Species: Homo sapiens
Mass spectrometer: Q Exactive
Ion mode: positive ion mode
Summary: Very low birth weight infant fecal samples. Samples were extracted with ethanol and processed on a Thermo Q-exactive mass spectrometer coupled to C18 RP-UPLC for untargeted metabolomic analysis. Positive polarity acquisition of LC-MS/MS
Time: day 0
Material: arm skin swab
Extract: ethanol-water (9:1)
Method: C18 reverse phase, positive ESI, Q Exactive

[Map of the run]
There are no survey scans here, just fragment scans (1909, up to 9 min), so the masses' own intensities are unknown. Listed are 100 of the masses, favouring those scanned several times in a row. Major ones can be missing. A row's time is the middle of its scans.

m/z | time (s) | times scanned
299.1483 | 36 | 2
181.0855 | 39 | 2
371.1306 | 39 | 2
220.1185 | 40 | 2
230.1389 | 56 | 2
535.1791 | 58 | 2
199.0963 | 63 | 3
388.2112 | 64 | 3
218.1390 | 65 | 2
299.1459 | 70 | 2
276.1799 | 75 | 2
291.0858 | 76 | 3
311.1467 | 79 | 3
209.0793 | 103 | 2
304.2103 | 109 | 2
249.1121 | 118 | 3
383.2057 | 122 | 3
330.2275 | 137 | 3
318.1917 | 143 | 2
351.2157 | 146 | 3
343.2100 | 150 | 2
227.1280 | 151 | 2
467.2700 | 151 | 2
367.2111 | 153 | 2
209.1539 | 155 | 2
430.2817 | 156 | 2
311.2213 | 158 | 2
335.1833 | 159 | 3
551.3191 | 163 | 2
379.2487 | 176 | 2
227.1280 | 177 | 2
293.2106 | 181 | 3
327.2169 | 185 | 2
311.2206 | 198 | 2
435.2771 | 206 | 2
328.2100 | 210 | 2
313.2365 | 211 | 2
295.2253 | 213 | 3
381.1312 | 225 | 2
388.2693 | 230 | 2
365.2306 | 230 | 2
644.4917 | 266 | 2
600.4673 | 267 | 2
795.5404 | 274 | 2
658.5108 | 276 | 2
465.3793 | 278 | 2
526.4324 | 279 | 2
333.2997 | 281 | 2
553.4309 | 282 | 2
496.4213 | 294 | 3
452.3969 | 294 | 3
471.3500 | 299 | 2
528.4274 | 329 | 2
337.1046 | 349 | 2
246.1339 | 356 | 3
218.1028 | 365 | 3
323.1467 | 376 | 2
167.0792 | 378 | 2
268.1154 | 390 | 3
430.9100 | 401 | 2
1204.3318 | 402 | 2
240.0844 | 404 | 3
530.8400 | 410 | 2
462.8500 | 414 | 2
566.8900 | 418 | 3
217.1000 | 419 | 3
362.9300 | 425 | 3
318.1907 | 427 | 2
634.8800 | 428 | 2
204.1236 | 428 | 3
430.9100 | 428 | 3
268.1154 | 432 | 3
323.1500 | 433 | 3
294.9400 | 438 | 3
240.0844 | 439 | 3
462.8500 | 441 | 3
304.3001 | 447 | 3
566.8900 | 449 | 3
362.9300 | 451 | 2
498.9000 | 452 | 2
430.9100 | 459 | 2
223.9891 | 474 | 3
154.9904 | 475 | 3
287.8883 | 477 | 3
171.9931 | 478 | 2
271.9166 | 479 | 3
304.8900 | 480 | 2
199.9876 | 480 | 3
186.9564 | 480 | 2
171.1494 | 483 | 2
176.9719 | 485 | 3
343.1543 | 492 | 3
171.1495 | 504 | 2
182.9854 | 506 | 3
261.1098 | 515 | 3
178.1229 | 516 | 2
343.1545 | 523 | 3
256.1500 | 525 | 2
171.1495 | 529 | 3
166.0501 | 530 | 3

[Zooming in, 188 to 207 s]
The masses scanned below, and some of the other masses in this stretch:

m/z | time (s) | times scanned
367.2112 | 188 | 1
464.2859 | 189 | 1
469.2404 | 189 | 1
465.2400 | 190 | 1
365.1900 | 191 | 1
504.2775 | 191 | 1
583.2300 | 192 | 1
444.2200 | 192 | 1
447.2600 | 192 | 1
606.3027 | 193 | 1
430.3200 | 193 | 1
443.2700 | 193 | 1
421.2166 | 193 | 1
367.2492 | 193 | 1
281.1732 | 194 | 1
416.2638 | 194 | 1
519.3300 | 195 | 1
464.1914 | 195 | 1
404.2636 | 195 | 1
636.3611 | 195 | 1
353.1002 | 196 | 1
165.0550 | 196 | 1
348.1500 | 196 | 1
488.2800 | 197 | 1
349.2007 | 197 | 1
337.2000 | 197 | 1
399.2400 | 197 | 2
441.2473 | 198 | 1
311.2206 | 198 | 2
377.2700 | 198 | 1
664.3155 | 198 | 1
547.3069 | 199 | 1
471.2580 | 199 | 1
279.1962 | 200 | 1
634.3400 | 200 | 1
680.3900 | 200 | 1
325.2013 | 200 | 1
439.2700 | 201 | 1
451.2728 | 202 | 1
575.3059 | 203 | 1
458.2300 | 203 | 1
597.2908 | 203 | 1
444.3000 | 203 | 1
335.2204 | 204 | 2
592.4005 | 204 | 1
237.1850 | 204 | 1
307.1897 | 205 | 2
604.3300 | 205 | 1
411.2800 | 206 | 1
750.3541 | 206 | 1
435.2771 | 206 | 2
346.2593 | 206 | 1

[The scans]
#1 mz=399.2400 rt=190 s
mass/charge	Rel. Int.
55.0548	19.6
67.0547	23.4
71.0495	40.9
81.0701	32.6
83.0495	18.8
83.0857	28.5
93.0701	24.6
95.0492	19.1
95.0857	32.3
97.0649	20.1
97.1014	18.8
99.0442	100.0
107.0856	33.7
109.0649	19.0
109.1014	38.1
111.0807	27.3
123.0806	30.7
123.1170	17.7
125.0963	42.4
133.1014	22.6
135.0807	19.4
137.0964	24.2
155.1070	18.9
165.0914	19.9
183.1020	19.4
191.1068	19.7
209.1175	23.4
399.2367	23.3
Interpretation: Best ion formula, uncertain: C21H35O7+.
Peaks: 55.0548 C4H7+; 67.0547 C5H7+; 71.0495 C4H7O+; 81.0701 C6H9+; 83.0495 C5H7O+; 83.0857 C6H11+; 93.0701 C7H9+; 95.0492 C6H7O+; 95.0857 C7H11+; 97.0649 C6H9O+; 97.1014 C7H13+; 99.0442 C5H7O2+; 107.0856 C8H11+; 109.0649 C7H9O+; 109.1014 C8H13+; 111.0807 C7H11O+; 123.1170 C9H15+; 133.1014 C10H13+; 135.0807 C9H11O+; 137.0964 C9H13O+; 155.1070 C9H15O2+; 165.0914 C10H13O2+; 183.1020 C10H15O3+; 191.1068 C12H15O2+; 209.1175 C12H17O3+; 399.2367 precursor

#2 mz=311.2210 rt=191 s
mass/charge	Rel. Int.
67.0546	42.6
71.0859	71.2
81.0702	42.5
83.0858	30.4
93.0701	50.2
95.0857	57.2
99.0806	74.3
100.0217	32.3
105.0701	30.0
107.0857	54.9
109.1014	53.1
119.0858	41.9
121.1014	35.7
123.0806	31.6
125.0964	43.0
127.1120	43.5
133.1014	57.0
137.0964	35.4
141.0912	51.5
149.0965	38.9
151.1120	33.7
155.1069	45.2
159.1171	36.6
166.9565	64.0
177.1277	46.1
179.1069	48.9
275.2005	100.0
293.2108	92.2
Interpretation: Ion formula C18H31O4+; adduct and structure open.
Peaks: 67.0546 C5H7+; 71.0859 C5H11+; 81.0702 C6H9+; 83.0858 C6H11+; 93.0701 C7H9+; 95.0857 C7H11+; 99.0806 C6H11O+; 105.0701 C8H9+; 107.0857 C8H11+; 109.1014 C8H13+; 119.0858 C9H11+; 127.1120 C8H15O+; 133.1014 C10H13+; 137.0964 C9H13O+; 141.0912 C8H13O2+; 149.0965 C10H13O+; 151.1120 C10H15O+; 155.1069 C9H15O2+; 159.1171 C12H15+; 177.1277 C12H17O+; 179.1069 C11H15O2+; 275.2005 C18H27O2+ (loss of 2 H2O); 293.2108 C18H29O3+ (loss of H2O)

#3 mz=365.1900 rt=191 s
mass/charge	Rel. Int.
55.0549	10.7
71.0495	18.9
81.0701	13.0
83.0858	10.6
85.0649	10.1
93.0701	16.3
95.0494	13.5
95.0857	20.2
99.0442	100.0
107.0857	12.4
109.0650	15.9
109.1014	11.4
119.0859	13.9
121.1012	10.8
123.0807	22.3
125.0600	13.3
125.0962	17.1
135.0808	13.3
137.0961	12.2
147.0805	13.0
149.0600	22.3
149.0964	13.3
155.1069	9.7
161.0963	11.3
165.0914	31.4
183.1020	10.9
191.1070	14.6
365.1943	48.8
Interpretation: By mass alone: 119.0859 C9H11+, 109.1014 C8H13+, 107.0857 C8H11+, 95.0857 C7H11+, 93.0701 C7H9+, 83.0858 C6H11+, 81.0701 C6H9+, 55.0549 C4H7+. Candidate ion formulas, none certain: C19H29N2O3S+, score 0.09. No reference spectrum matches.

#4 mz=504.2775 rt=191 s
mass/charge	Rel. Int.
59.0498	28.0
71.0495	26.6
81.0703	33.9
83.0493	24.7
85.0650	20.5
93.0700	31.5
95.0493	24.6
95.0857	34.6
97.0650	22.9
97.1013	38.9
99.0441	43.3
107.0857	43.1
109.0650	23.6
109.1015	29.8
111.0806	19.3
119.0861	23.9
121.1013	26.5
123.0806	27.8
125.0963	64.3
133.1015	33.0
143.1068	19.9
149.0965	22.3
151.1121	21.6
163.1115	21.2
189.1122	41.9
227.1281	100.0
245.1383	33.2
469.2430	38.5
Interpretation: Likely formula C24H38O10 ([M+NH4]+, ion C24H42NO10+). This scan alone may not settle the call.
Peaks: 59.0498 C3H7O+; 71.0495 C4H7O+; 81.0703 C6H9+; 83.0493 C5H7O+; 85.0650 C5H9O+; 93.0700 C7H9+; 95.0493 C6H7O+; 95.0857 C7H11+; 97.0650 C6H9O+; 97.1013 C7H13+; 99.0441 C5H7O2+; 107.0857 C8H11+; 109.0650 C7H9O+; 109.1015 C8H13+; 111.0806 C7H11O+; 119.0861 C9H11+; 133.1015 C10H13+; 143.1068 C8H15O2+; 149.0965 C10H13O+; 151.1121 C10H15O+; 163.1115 C11H15O+; 189.1122 C9H17O4+; 227.1281 C12H19O4+; 245.1383 C12H21O5+; 469.2430 C24H37O9+ (loss of H2O + NH3)

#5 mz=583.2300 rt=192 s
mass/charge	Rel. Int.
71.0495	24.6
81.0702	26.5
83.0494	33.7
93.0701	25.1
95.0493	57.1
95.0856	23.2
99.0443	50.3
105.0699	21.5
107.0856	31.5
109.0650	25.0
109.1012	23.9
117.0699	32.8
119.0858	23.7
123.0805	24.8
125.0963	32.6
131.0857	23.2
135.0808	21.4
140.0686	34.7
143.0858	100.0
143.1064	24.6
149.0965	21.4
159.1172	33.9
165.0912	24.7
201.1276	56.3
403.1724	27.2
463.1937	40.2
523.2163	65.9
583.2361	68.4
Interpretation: By mass alone: 159.1172 C12H15+, 143.0858 C11H11+, 131.0857 C10H11+, 119.0858 C9H11+, 117.0699 C9H9+, 109.1012 C8H13+, 107.0856 C8H11+, 105.0699 C8H9+, 95.0856 C7H11+, 93.0701 C7H9+, 81.0702 C6H9+. No formula scored well. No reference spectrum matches.

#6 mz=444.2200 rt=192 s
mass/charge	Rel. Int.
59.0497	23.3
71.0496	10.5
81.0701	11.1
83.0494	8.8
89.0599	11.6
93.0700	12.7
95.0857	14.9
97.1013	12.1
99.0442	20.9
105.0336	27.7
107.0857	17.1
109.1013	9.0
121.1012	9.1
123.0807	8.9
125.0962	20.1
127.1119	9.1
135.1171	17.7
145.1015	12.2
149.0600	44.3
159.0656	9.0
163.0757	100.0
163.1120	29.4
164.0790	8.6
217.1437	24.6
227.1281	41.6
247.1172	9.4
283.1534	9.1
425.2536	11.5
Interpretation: Likely formula C21H30O9 ([M+NH4]+, ion C21H34NO9+). This scan alone may not settle the call.
Peaks: 59.0497 C3H7O+; 71.0496 C4H7O+; 81.0701 C6H9+; 83.0494 C5H7O+; 89.0599 C4H9O2+; 93.0700 C7H9+; 95.0857 C7H11+; 97.1013 C7H13+; 99.0442 C5H7O2+; 105.0336 C7H5O+; 107.0857 C8H11+; 109.1013 C8H13+; 127.1119 C8H15O+; 135.1171 C10H15+; 145.1015 C11H13+; 149.0600 C9H9O2+; 159.0656 C7H11O4+; 163.0757 C10H11O2+; 163.1120 C11H15O+; 217.1437 C11H21O4+; 227.1281 C12H19O4+; 247.1172 C11H19O6+; 283.1534 C15H23O5+

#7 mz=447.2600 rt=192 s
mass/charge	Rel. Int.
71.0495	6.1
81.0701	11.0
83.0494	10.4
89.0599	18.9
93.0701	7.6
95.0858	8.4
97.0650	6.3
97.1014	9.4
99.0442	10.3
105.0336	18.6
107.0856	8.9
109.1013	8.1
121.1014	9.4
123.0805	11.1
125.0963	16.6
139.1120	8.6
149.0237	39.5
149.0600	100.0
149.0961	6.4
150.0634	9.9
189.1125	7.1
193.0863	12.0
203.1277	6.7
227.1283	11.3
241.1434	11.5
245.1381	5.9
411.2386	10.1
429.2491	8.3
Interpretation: Best ion formula, uncertain: C22H39O9+. This ion alone may not settle the call.
Peaks: 71.0495 C4H7O+; 81.0701 C6H9+; 83.0494 C5H7O+; 89.0599 C4H9O2+; 93.0701 C7H9+; 95.0858 C7H11+; 97.0650 C6H9O+; 97.1014 C7H13+; 99.0442 C5H7O2+; 105.0336 C7H5O+; 107.0856 C8H11+; 109.1013 C8H13+; 139.1120 C9H15O+; 149.0237 C8H5O3+; 149.0600 C9H9O2+; 149.0961 C10H13O+; 189.1125 C9H17O4+; 193.0863 C11H13O3+; 203.1277 C10H19O4+; 227.1283 C12H19O4+; 241.1434 C13H21O4+; 245.1381 C12H21O5+; 411.2386 C22H35O7+ (loss of 2 H2O); 429.2491 C22H37O8+ (loss of H2O)

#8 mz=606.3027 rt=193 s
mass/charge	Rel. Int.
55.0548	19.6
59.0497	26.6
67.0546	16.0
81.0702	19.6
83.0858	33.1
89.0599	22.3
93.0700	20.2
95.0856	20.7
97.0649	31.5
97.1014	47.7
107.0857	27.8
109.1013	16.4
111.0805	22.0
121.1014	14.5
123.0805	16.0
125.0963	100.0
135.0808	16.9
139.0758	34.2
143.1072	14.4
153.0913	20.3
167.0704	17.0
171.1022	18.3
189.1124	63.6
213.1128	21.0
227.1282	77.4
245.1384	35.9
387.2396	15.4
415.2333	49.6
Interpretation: By mass alone: 143.1072 C8H15O2+, 109.1013 C8H13+, 107.0857 C8H11+, 97.1014 C7H13+, 95.0856 C7H11+, 93.0700 C7H9+, 89.0599 C4H9O2+, 83.0858 C6H11+, 81.0702 C6H9+, 67.0546 C5H7+, 59.0497 C3H7O+, 55.0548 C4H7+. Candidate ion formulas, none certain: C28H49NO11P+, score 0.19. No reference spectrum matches.

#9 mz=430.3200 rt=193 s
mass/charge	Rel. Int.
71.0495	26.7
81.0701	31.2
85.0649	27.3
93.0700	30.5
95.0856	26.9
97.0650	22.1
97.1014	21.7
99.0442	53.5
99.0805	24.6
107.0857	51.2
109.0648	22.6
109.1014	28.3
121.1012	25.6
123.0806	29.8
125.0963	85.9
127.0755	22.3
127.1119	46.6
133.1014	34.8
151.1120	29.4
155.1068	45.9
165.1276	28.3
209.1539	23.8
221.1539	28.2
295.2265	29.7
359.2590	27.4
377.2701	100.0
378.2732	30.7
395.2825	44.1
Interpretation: Losses from the precursor: H2O + NH3 to 395.2825. By mass alone: 133.1014 C10H13+, 109.1014 C8H13+, 107.0857 C8H11+, 97.1014 C7H13+, 95.0856 C7H11+, 93.0700 C7H9+, 81.0701 C6H9+. No formula scored well. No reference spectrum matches.

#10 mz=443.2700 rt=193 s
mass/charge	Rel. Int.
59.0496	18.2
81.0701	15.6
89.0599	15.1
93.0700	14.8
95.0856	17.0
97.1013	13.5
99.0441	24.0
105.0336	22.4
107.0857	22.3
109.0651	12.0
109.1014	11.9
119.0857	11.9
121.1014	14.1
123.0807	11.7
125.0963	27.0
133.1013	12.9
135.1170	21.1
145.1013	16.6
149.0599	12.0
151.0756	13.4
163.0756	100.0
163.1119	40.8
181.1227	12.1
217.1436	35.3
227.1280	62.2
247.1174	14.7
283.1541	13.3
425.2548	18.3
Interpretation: By mass alone: 145.1013 C11H13+, 135.1170 C10H15+, 133.1013 C10H13+, 119.0857 C9H11+, 109.1014 C8H13+, 107.0857 C8H11+, 97.1013 C7H13+, 95.0856 C7H11+, 93.0700 C7H9+, 89.0599 C4H9O2+, 81.0701 C6H9+, 59.0496 C3H7O+. No formula scored well. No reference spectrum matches.

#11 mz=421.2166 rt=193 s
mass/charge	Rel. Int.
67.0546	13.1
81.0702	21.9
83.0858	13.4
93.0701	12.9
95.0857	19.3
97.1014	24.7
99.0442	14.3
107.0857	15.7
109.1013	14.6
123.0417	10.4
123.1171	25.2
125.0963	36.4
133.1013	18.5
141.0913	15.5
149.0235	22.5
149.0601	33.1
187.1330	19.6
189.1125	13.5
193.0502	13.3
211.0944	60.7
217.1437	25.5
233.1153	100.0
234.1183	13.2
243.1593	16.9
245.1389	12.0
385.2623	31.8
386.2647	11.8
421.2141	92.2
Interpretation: By mass alone: 133.1013 C10H13+, 123.1171 C9H15+, 109.1013 C8H13+, 107.0857 C8H11+, 97.1014 C7H13+, 95.0857 C7H11+, 93.0701 C7H9+, 83.0858 C6H11+, 81.0702 C6H9+, 67.0546 C5H7+. No formula scored well. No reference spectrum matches.

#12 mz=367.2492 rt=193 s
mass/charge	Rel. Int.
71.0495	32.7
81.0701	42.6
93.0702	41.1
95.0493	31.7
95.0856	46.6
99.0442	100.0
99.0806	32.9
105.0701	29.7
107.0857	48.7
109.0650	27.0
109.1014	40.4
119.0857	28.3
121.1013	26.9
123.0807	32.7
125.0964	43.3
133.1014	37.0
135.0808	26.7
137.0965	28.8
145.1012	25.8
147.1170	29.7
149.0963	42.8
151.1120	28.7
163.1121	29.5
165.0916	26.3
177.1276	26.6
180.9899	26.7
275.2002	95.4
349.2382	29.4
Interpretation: A weak lead: MG 18:4;O, C21H34O5, [M+H]+. This scan alone may not settle the call.
Peaks: 71.0495 C4H7O+; 81.0701 C6H9+; 93.0702 C7H9+; 95.0493 C6H7O+; 95.0856 C7H11+; 99.0442 C5H7O2+; 99.0806 C6H11O+; 105.0701 C8H9+; 107.0857 C8H11+; 109.0650 C7H9O+; 109.1014 C8H13+; 119.0857 C9H11+; 133.1014 C10H13+; 135.0808 C9H11O+; 137.0965 C9H13O+; 145.1012 C11H13+; 147.1170 C11H15+; 149.0963 C10H13O+; 151.1120 C10H15O+; 163.1121 C11H15O+; 165.0916 C10H13O2+; 177.1276 C12H17O+; 275.2002 C18H27O2+ (loss of C3H8O3); 349.2382 C21H33O4+ (loss of H2O)

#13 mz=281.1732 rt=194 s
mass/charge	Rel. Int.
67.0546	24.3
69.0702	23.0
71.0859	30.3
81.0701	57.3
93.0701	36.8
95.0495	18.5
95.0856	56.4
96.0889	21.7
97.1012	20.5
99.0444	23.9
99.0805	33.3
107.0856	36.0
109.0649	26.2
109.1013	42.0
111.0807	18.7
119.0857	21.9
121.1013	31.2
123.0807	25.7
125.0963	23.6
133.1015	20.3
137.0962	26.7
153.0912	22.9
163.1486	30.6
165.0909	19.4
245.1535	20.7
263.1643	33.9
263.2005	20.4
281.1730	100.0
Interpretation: Likely formula C14H26O4 ([M+Na]+, ion C14H26NaO4+).
Possible structures for C14H26O4 [M+Na]+ (probability): Tetradecanedioic acid, O=C(O)CCCCCCCCCCCCC(=O)O: 0.17; none of these: 0.83
Peaks: 67.0546 C5H7+; 69.0702 C5H9+; 71.0859 C5H11+; 81.0701 C6H9+; 93.0701 C7H9+; 95.0495 C6H7O+; 95.0856 C7H11+; 97.1012 C7H13+; 99.0444 C5H7O2+; 99.0805 C6H11O+; 107.0856 C8H11+; 109.0649 C7H9O+; 109.1013 C8H13+; 111.0807 C7H11O+; 119.0857 C9H11+; 133.1015 C10H13+; 137.0962 C9H13O+; 153.0912 C9H13O2+; 163.1486 C12H19+; 281.1730 precursor

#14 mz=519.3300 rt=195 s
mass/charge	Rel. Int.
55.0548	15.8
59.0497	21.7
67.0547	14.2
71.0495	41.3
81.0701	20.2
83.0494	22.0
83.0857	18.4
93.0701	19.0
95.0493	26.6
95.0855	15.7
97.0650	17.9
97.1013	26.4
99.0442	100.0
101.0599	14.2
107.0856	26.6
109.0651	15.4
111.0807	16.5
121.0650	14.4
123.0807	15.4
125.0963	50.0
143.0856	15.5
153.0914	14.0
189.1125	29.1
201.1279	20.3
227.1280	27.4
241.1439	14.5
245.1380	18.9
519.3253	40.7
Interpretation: Best ion formula, uncertain: C25H47N2O9+. This ion alone may not settle the call.
Peaks: 55.0548 C4H7+; 59.0497 C3H7O+; 67.0547 C5H7+; 71.0495 C4H7O+; 81.0701 C6H9+; 83.0494 C5H7O+; 83.0857 C6H11+; 93.0701 C7H9+; 95.0493 C6H7O+; 95.0855 C7H11+; 97.0650 C6H9O+; 97.1013 C7H13+; 99.0442 C5H7O2+; 101.0599 C5H9O2+; 107.0856 C8H11+; 109.0651 C7H9O+; 111.0807 C7H11O+; 121.0650 C8H9O+; 143.0856 C11H11+; 153.0914 C9H13O2+; 189.1125 C9H17O4+; 201.1279 C14H17O+; 227.1280 C12H19O4+; 241.1439 C13H21O4+; 245.1380 C12H21O5+; 519.3253 precursor

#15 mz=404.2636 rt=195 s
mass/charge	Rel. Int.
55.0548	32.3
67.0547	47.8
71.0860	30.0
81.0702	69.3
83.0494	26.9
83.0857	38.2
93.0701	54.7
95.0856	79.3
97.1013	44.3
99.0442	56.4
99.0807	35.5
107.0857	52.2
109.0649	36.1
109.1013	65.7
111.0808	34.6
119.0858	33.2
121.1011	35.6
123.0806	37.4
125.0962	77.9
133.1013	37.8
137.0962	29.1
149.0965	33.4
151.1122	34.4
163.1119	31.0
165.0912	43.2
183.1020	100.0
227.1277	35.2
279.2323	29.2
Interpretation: Likely formula C20H34O7 ([M+NH4]+, ion C20H38NO7+).
Peaks: 55.0548 C4H7+; 67.0547 C5H7+; 71.0860 C5H11+; 81.0702 C6H9+; 83.0494 C5H7O+; 83.0857 C6H11+; 93.0701 C7H9+; 95.0856 C7H11+; 97.1013 C7H13+; 99.0442 C5H7O2+; 99.0807 C6H11O+; 107.0857 C8H11+; 109.0649 C7H9O+; 109.1013 C8H13+; 111.0808 C7H11O+; 119.0858 C9H11+; 133.1013 C10H13+; 137.0962 C9H13O+; 149.0965 C10H13O+; 151.1122 C10H15O+; 163.1119 C11H15O+; 165.0912 C10H13O2+; 183.1020 C10H15O3+; 227.1277 C12H19O4+; 279.2323 C18H31O2+

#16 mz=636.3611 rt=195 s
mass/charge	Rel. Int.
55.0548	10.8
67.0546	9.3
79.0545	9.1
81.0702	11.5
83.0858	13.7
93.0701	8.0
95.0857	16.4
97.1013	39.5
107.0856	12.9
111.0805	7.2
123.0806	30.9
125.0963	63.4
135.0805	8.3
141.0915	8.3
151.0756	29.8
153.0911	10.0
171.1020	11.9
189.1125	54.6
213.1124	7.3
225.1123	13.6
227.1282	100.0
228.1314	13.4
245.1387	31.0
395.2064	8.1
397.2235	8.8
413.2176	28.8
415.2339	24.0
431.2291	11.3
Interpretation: Best ion formula, uncertain: C30H54NO13+.
Peaks: 55.0548 C4H7+; 67.0546 C5H7+; 79.0545 C6H7+; 81.0702 C6H9+; 83.0858 C6H11+; 93.0701 C7H9+; 95.0857 C7H11+; 97.1013 C7H13+; 107.0856 C8H11+; 111.0805 C7H11O+; 135.0805 C9H11O+; 141.0915 C8H13O2+; 151.0756 C9H11O2+; 153.0911 C9H13O2+; 171.1020 C9H15O3+; 189.1125 C9H17O4+; 213.1124 C11H17O4+; 225.1123 C12H17O4+; 227.1282 C12H19O4+; 245.1387 C12H21O5+; 397.2235 C21H33O7+; 413.2176 C21H33O8+; 415.2339 C21H35O8+; 431.2291 C21H35O9+

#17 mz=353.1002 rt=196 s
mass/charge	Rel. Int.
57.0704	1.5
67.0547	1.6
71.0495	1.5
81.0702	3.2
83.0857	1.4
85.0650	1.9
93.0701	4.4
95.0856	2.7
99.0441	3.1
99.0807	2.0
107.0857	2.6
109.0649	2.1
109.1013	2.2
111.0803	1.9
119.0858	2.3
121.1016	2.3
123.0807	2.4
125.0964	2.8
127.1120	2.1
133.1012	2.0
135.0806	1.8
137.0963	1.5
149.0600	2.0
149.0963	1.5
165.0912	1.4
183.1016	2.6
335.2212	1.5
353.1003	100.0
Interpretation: Likely formula C18H18O6 ([M+Na]+, ion C18H18NaO6+). This scan alone may not settle the call.
Peaks: 57.0704 C4H9+; 67.0547 C5H7+; 71.0495 C4H7O+; 81.0702 C6H9+; 83.0857 C6H11+; 85.0650 C5H9O+; 93.0701 C7H9+; 95.0856 C7H11+; 99.0441 C5H7O2+; 99.0807 C6H11O+; 107.0857 C8H11+; 109.0649 C7H9O+; 109.1013 C8H13+; 111.0803 C7H11O+; 119.0858 C9H11+; 133.1012 C10H13+; 135.0806 C9H11O+; 137.0963 C9H13O+; 149.0600 C9H9O2+; 149.0963 C10H13O+; 165.0912 C10H13O2+; 183.1016 C10H15O3+; 353.1003 precursor

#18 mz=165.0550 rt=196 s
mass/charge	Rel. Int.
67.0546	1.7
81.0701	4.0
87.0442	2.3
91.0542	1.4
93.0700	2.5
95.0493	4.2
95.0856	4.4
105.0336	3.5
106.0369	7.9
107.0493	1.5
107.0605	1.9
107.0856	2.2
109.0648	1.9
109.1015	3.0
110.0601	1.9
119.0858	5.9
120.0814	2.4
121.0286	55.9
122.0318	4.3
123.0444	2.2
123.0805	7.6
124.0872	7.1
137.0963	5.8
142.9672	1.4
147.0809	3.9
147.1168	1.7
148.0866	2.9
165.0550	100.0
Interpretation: Best ion formula, uncertain: C9H9O3+.
Peaks: 81.0701 C6H9+ (loss of C3O3); 93.0700 C7H9+ (loss of C2O3); 95.0493 C6H7O+ (loss of C3H2O2); 105.0336 C7H5O+ (loss of C2H4O2); 121.0286 C7H5O2+ (loss of C2H4O); 165.0550 precursor

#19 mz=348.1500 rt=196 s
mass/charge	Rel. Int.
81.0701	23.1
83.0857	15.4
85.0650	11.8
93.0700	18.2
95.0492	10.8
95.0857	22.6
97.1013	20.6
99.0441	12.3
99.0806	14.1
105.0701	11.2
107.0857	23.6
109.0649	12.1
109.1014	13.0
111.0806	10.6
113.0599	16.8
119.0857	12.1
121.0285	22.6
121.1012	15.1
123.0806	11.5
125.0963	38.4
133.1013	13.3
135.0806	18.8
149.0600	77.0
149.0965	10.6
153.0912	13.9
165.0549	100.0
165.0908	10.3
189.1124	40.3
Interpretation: By mass alone: 133.1013 C10H13+, 119.0857 C9H11+, 109.1014 C8H13+, 107.0857 C8H11+, 105.0701 C8H9+, 97.1013 C7H13+, 95.0857 C7H11+, 93.0700 C7H9+, 83.0857 C6H11+, 81.0701 C6H9+. No formula scored well. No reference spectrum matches.

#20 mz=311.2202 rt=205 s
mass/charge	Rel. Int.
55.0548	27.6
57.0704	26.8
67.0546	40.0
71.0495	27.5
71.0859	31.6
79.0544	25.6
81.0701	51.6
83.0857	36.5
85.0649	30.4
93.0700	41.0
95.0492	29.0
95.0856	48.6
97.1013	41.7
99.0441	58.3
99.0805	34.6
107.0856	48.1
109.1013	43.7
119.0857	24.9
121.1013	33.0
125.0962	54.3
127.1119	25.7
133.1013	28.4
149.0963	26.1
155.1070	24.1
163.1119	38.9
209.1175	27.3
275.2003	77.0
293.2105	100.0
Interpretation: Ion formula C18H31O4+; adduct and structure open. Class: Fatty Acyls.
Peaks: 55.0548 C4H7+; 57.0704 C4H9+; 67.0546 C5H7+; 71.0495 C4H7O+; 71.0859 C5H11+; 79.0544 C6H7+; 81.0701 C6H9+; 83.0857 C6H11+; 85.0649 C5H9O+; 93.0700 C7H9+; 95.0492 C6H7O+; 95.0856 C7H11+; 97.1013 C7H13+; 99.0441 C5H7O2+; 99.0805 C6H11O+; 107.0856 C8H11+; 109.1013 C8H13+; 119.0857 C9H11+; 127.1119 C8H15O+; 133.1013 C10H13+; 149.0963 C10H13O+; 155.1070 C9H15O2+; 163.1119 C11H15O+; 209.1175 C12H17O3+; 275.2003 C18H27O2+ (loss of 2 H2O); 293.2105 C18H29O3+ (loss of H2O)

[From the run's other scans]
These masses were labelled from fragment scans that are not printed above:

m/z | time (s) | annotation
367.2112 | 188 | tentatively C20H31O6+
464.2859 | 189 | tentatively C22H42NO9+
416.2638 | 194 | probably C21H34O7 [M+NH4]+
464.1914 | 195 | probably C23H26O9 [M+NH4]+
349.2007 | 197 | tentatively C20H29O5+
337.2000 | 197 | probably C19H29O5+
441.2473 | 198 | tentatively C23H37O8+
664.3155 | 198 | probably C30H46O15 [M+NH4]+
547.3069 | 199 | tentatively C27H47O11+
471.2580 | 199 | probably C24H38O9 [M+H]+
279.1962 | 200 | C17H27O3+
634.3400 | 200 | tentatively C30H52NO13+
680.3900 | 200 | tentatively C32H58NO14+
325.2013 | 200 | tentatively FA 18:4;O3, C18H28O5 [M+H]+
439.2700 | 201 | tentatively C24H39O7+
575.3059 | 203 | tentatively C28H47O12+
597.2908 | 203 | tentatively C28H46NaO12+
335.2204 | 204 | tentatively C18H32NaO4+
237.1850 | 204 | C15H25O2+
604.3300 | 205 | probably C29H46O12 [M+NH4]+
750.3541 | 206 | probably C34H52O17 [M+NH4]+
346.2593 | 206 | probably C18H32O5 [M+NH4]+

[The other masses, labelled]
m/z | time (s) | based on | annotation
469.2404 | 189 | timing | probably [M+H-H2O]+ of the molecule that gives 504.2775 (C24H38O10)
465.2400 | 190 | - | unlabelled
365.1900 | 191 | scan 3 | unlabelled
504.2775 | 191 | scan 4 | probably C24H38O10 [M+NH4]+
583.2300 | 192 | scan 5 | unlabelled
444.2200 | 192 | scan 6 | probably C21H30O9 [M+NH4]+
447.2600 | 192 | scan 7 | tentatively C22H39O9+
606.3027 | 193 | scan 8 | unlabelled
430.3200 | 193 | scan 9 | unlabelled
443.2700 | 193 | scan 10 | unlabelled
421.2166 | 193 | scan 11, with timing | probably [M+Na]+ of the molecule that gives 416.2638 (C21H34O7)
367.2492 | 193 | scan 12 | tentatively MG 18:4;O, C21H34O5 [M+H]+
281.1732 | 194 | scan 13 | probably C14H26O4 [M+Na]+
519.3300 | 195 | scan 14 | tentatively C25H47N2O9+
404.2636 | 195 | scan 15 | probably C20H34O7 [M+NH4]+
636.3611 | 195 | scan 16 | tentatively C30H54NO13+
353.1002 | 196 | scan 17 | probably C18H18O6 [M+Na]+
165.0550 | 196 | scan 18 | tentatively C9H9O3+
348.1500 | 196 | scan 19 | unlabelled
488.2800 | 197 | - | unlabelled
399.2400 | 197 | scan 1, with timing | probably [M+H]+ of the molecule that gives 416.2638 (C21H34O7)
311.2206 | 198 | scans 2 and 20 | C18H31O4+
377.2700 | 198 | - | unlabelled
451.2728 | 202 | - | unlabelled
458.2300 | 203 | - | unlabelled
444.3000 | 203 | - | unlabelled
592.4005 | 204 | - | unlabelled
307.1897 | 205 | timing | probably [M+H-H2O]+ of the molecule that gives 325.2013 (tentatively FA 18:4;O3)
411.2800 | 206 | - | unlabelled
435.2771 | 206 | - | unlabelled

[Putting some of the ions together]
- At 191 s, 2 masses probably come from one molecule, C24H38O10: 504.2775 [M+NH4]+ and 469.2404 [M+H-H2O]+.
- At 194 s, 3 masses probably come from one molecule, C21H34O7: 416.2638 [M+NH4]+, 399.2400 [M+H]+ and 421.2166 [M+Na]+.
- At 200 s, 2 masses probably come from one molecule, tentatively FA 18:4;O3 (C18H28O5): 325.2013 [M+H]+ and 307.1897 [M+H-H2O]+.